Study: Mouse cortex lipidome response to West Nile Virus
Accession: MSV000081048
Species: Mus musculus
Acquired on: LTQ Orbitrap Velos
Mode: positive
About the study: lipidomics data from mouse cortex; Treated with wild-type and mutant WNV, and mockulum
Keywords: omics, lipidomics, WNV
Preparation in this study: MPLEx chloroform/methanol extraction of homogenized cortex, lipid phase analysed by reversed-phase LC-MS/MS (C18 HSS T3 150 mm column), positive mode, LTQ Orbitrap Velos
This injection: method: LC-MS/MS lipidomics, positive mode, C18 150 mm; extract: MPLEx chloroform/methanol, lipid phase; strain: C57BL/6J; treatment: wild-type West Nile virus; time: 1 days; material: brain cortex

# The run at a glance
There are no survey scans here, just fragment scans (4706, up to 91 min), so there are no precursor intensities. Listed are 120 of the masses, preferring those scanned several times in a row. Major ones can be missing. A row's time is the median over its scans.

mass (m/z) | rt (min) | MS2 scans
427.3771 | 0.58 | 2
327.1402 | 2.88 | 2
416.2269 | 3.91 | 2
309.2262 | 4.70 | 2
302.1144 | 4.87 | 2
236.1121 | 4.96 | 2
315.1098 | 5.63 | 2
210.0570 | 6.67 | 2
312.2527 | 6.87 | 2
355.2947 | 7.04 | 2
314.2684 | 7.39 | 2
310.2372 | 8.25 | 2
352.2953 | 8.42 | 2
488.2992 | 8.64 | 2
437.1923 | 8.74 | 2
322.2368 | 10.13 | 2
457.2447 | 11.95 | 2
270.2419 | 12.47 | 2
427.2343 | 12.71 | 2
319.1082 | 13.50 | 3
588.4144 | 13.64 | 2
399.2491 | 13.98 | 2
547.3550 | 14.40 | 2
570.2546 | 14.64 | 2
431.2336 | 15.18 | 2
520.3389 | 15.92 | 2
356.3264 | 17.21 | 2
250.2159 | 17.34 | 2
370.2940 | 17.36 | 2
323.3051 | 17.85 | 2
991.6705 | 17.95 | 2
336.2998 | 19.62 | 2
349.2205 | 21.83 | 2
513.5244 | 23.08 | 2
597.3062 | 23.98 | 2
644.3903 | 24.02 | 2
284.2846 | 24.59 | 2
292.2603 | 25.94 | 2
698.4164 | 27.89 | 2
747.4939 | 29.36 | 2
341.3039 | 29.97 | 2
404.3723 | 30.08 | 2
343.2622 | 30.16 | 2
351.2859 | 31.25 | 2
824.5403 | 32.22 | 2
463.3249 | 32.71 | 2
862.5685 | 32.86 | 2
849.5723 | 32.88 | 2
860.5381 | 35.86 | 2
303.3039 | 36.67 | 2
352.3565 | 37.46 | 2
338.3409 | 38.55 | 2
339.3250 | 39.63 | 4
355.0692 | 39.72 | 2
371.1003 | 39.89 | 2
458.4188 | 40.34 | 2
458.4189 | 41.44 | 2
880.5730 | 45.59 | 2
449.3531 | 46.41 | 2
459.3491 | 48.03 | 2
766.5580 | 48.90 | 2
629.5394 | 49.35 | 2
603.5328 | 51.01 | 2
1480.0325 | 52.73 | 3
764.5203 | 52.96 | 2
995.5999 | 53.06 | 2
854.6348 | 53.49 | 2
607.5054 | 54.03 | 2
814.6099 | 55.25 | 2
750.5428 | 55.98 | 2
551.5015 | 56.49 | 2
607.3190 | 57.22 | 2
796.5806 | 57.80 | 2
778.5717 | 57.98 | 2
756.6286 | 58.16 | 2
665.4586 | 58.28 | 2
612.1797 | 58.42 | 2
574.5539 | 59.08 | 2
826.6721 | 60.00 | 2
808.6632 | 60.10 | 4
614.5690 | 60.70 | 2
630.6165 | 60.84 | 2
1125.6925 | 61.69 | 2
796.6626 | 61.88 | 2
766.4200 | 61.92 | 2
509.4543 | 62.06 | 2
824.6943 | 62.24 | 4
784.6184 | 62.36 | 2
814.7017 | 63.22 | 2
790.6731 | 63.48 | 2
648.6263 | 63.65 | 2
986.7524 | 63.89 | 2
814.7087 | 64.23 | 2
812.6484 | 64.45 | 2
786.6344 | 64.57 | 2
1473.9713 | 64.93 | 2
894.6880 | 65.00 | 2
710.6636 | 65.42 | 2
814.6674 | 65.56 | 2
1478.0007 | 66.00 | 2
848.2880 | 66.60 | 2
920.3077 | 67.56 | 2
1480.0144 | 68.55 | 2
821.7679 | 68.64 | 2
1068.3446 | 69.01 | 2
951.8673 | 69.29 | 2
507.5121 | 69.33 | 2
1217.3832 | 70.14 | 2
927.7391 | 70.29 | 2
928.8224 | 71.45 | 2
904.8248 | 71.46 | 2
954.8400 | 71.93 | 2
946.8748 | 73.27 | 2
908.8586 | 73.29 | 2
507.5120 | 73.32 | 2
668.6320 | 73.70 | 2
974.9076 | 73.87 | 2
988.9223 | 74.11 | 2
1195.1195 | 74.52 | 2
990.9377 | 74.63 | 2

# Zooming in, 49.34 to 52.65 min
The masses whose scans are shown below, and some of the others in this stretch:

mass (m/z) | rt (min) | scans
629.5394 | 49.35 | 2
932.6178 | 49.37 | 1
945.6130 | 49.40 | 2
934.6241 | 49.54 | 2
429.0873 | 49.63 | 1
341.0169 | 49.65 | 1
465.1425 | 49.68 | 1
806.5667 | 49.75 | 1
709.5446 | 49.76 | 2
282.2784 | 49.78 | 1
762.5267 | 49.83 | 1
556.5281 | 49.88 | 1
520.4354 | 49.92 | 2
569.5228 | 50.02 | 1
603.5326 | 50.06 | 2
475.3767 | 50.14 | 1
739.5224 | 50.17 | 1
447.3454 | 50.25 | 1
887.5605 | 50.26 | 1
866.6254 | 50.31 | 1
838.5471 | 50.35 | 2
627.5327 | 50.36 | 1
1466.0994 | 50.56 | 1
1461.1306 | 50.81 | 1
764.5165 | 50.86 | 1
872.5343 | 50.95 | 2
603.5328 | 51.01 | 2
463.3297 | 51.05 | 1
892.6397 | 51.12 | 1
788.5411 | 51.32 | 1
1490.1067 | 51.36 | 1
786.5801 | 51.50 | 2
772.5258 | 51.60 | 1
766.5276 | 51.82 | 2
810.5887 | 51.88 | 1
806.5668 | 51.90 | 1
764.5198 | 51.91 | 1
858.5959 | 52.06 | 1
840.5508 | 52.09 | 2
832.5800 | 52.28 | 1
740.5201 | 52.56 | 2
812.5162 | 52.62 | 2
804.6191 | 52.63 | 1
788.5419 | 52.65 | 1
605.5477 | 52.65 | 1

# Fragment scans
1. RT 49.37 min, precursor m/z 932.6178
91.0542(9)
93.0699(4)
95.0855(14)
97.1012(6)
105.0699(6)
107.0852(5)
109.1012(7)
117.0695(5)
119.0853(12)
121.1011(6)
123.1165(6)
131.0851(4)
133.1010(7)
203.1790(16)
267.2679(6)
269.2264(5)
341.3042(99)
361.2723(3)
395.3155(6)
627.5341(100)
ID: Low-mass fragments fit 133.1010 C10H13+, 123.1165 C9H15+, 121.1011 C9H13+, 119.0853 C9H11+, 109.1012 C8H13+, 107.0852 C8H11+, 105.0699 C8H9+, 97.1012 C7H13+, 95.0855 C7H11+, 91.0542 C7H7+.

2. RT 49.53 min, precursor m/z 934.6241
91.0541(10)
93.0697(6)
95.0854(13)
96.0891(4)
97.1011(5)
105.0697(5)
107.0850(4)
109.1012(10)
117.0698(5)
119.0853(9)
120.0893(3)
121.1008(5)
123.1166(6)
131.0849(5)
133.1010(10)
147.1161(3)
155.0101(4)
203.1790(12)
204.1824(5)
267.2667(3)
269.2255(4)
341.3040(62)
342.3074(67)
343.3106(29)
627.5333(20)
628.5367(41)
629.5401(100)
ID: Low-mass fragments fit 133.1010 C10H13+, 123.1166 C9H15+, 121.1008 C9H13+, 119.0853 C9H11+, 109.1012 C8H13+, 105.0697 C8H9+, 95.0854 C7H11+, 93.0697 C7H9+, 91.0541 C7H7+.

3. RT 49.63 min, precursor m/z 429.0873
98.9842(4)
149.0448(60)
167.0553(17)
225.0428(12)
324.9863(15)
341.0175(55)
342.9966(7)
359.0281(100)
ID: Likely siloxane background ion.

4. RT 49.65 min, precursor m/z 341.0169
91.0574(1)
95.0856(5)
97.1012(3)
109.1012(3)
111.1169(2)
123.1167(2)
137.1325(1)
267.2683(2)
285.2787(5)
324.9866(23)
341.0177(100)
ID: Ranked ion formulas (unconfirmed): C10H15O9P2+, score 0.29. Low-mass fragments fit 137.1325 C10H17+, 123.1167 C9H15+, 111.1169 C8H15+, 109.1012 C8H13+, 97.1012 C7H13+, 95.0856 C7H11+.

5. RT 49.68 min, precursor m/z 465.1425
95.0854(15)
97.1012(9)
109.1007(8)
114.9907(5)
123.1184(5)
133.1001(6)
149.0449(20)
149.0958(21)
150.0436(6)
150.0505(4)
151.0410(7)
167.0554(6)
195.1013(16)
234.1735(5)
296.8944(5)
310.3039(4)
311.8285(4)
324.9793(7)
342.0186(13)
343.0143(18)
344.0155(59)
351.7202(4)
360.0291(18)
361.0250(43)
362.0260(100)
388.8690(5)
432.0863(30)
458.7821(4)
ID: Low-mass fragments fit 149.0958 C10H13O+, 109.1007 C8H13+, 97.1012 C7H13+, 95.0854 C7H11+.

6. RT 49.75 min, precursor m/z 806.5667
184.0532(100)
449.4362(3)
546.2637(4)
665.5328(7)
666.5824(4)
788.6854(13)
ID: Best ion formula, uncertain: C46H81NO8P+.

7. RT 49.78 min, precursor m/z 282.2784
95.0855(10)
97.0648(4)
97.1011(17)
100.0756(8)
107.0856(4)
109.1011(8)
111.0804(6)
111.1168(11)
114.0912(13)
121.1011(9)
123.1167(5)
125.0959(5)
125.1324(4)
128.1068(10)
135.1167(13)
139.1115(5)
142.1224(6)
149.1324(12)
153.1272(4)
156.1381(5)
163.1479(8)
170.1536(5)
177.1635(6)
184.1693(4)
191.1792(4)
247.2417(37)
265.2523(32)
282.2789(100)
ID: Tentatively the lipid FA 18:1 amide (C18H35NO, [M+H]+).
Fragment ions:
95.0855 = C7H11+ (C11H25NO lost)
97.0648 = C6H9O+ (C12H27N lost)
97.1011 = C7H13+ (C11H23NO lost)
100.0756 = C5H10NO+ (C13H26 lost)
107.0856 = C8H11+
109.1011 = C8H13+ (C10H23NO lost)
111.0804 = C7H11O+ (C11H25N lost)
111.1168 = C8H15+ (C10H21NO lost)
114.0912 = C6H12NO+ (C12H24 lost)
121.1011 = C9H13+
123.1167 = C9H15+ (C9H21NO lost)
125.0959 = C8H13O+ (C10H23N lost)
125.1324 = C9H17+ (C9H19NO lost)
128.1068 = C7H14NO+ (C11H22 lost)
135.1167 = C10H15+
139.1115 = C9H15O+ (C9H21N lost)
142.1224 = C8H16NO+ (C10H20 lost)
149.1324 = C11H17+
153.1272 = C10H17O+ (C8H19N lost)
156.1381 = C9H18NO+ (C9H18 lost)
170.1536 = C10H20NO+ (C8H16 lost)
184.1693 = C11H22NO+ (C7H14 lost)
247.2417 = C18H31+ (H2O + NH3 lost)
265.2523 = C18H33O+ (NH3 lost)
282.2789 = C18H36NO+ precursor

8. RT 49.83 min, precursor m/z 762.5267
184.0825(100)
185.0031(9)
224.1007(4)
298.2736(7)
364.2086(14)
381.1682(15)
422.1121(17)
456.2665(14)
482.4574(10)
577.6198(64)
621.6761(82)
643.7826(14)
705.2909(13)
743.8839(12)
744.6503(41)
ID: Composition C40H77NO10P+; not identified further. This scan alone may not settle the call.

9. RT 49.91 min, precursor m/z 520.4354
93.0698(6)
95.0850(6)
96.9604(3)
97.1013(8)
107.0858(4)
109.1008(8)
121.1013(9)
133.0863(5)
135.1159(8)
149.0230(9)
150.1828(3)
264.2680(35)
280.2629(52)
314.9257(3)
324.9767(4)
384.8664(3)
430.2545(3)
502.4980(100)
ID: Low-mass fragments fit 133.0863 C6H13O3+, 121.1013 C9H13+, 109.1008 C8H13+, 97.1013 C7H13+, 95.0850 C7H11+, 93.0698 C7H9+.

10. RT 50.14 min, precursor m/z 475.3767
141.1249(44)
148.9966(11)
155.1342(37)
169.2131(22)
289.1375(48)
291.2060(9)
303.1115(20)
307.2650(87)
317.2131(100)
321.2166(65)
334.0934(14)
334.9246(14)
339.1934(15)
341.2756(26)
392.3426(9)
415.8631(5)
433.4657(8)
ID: Composition C30H51O4+; not identified further. This scan alone may not settle the call.

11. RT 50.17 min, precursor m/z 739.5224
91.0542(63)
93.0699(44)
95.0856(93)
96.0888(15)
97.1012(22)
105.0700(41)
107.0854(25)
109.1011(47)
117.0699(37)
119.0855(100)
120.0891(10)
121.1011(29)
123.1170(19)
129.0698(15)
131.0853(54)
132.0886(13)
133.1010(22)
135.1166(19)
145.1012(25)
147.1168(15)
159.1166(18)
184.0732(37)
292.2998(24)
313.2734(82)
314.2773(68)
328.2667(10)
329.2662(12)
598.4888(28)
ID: Ranked ion formulas (unconfirmed): C44H71N2O7+, score 0.08. Low-mass fragments fit 159.1166 C12H15+, 147.1168 C11H15+, 145.1012 C11H13+, 135.1166 C10H15+, 133.1010 C10H13+, 131.0853 C10H11+, 129.0698 C10H9+, 123.1170 C9H15+, 121.1011 C9H13+, 119.0855 C9H11+, 117.0699 C9H9+, 109.1011 C8H13+, 107.0854 C8H11+, 105.0700 C8H9+, 97.1012 C7H13+, 95.0856 C7H11+, 93.0699 C7H9+, 91.0542 C7H7+.

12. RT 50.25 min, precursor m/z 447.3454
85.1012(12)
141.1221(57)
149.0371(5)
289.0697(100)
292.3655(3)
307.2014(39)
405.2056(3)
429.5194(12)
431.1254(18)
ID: Best ion formula, uncertain: C28H47O4+. This scan alone may not settle the call. Some main peaks are unassigned, so the spectrum may be mixed.

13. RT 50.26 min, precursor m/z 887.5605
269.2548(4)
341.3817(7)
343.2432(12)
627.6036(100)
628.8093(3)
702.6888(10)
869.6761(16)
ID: Best ion formula, uncertain: C47H84O13P+. This scan alone may not settle the call.

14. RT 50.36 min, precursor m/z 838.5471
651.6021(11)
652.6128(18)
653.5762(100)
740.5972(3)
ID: Best ion formula, uncertain: C46H79NO10P+. What was isolated is the M+2 isotope of that ion.

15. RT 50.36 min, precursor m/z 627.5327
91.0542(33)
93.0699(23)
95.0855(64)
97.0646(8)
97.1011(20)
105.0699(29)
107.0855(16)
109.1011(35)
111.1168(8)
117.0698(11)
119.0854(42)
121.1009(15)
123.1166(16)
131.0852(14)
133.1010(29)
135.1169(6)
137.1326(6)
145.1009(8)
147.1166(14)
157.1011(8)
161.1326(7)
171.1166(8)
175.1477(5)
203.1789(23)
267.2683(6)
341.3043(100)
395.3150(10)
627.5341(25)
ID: Best ion formula, uncertain: C41H71O4+.
Fragment ions:
91.0542 = C7H7+
93.0699 = C7H9+
95.0855 = C7H11+
97.0646 = C6H9O+
97.1011 = C7H13+
105.0699 = C8H9+
107.0855 = C8H11+
109.1011 = C8H13+
111.1168 = C8H15+
117.0698 = C9H9+
119.0854 = C9H11+
121.1009 = C9H13+
123.1166 = C9H15+
131.0852 = C10H11+
133.1010 = C10H13+
135.1169 = C10H15+
137.1326 = C10H17+
145.1009 = C11H13+
147.1166 = C11H15+
157.1011 = C12H13+
161.1326 = C12H17+
171.1166 = C13H15+
175.1477 = C13H19+
203.1789 = C15H23+
267.2683 = C18H35O+
341.3043 = C21H41O3+
395.3150 = C24H43O4+
627.5341 = C41H71O4+ precursor

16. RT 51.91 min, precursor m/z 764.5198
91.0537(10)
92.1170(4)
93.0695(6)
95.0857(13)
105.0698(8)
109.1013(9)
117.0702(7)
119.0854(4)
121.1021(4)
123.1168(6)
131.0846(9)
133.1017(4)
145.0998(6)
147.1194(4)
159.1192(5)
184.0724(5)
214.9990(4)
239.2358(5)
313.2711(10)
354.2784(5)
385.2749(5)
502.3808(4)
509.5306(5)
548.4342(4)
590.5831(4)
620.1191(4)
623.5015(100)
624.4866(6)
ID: Composition C43H75NO8P+; not identified further.

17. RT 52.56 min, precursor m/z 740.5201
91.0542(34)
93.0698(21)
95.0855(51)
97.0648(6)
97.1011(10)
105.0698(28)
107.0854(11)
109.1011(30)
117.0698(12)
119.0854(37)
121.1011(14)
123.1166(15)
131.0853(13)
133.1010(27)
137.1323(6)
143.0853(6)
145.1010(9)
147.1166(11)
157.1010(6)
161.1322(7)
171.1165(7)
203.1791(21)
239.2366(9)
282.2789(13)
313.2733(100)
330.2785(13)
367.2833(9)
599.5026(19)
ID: [M+H]+ of PE 36:4, C41H74NO8P.
Fragment ions:
91.0542 = C7H7+
93.0698 = C7H9+
95.0855 = C7H11+
97.0648 = C6H9O+
97.1011 = C7H13+
105.0698 = C8H9+
107.0854 = C8H11+
109.1011 = C8H13+
117.0698 = C9H9+
119.0854 = C9H11+
121.1011 = C9H13+
123.1166 = C9H15+
131.0853 = C10H11+
133.1010 = C10H13+
137.1323 = C10H17+
143.0853 = C11H11+
145.1010 = C11H13+
147.1166 = C11H15+
157.1010 = C12H13+
161.1322 = C12H17+
171.1165 = C13H15+
203.1791 = C15H23+
239.2366 = C16H31O+
282.2789 = C18H36NO+
313.2733 = C19H37O3+
330.2785 = C22H36NO+
367.2833 = C22H39O4+
599.5026 = C39H67O4+ (C2H8NO4P lost)

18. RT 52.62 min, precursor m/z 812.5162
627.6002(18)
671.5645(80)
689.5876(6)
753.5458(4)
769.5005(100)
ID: Best ion formula, uncertain: C45H76NNaO8P+. Class: Glycerophospholipids. This scan alone may not settle the call.

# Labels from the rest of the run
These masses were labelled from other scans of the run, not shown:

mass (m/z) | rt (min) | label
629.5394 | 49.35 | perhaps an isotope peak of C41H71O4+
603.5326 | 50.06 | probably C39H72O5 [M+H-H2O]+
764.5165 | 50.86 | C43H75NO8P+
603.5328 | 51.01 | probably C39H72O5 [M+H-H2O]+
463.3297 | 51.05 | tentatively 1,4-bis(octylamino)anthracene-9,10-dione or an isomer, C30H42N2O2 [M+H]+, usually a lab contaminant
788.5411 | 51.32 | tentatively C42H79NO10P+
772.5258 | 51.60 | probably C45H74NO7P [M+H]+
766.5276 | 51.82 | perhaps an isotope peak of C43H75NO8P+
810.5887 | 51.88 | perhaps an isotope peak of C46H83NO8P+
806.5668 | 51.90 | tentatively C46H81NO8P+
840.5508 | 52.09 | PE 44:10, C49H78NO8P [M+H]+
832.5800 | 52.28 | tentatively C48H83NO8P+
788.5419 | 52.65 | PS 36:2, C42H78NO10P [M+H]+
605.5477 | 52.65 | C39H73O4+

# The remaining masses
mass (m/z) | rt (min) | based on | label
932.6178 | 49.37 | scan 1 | unlabelled
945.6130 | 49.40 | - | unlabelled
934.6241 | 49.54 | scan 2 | unlabelled
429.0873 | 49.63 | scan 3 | probably a siloxane background ion
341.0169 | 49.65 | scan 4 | unlabelled
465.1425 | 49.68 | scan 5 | unlabelled
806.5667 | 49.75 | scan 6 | tentatively C46H81NO8P+
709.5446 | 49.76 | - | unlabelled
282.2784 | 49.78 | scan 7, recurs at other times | tentatively FA 18:1 amide, C18H35NO [M+H]+, usually a lab contaminant (perhaps background, or a peak's tail)
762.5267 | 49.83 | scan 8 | probably C40H77NO10P+
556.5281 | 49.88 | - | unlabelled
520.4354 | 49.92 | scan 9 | unlabelled
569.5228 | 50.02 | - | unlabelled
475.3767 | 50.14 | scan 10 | probably C30H51O4+
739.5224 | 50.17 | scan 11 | unlabelled
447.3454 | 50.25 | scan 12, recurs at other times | tentatively C28H47O4+ (the spectrum may be mixed) (perhaps background, or a peak's tail)
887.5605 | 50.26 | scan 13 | tentatively C47H84O13P+
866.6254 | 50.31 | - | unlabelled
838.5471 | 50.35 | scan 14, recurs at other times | perhaps an isotope peak of C46H79NO10P+ (perhaps background, or a peak's tail)
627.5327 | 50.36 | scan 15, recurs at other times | tentatively C41H71O4+ (perhaps background, or a peak's tail)
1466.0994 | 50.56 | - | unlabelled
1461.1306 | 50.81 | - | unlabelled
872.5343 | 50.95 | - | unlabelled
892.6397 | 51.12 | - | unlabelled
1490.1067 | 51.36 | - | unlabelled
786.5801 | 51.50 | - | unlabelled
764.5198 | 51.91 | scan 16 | probably C43H75NO8P+
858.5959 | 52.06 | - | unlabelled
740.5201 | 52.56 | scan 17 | PE 36:4, C41H74NO8P [M+H]+
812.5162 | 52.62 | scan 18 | tentatively C45H76NNaO8P+
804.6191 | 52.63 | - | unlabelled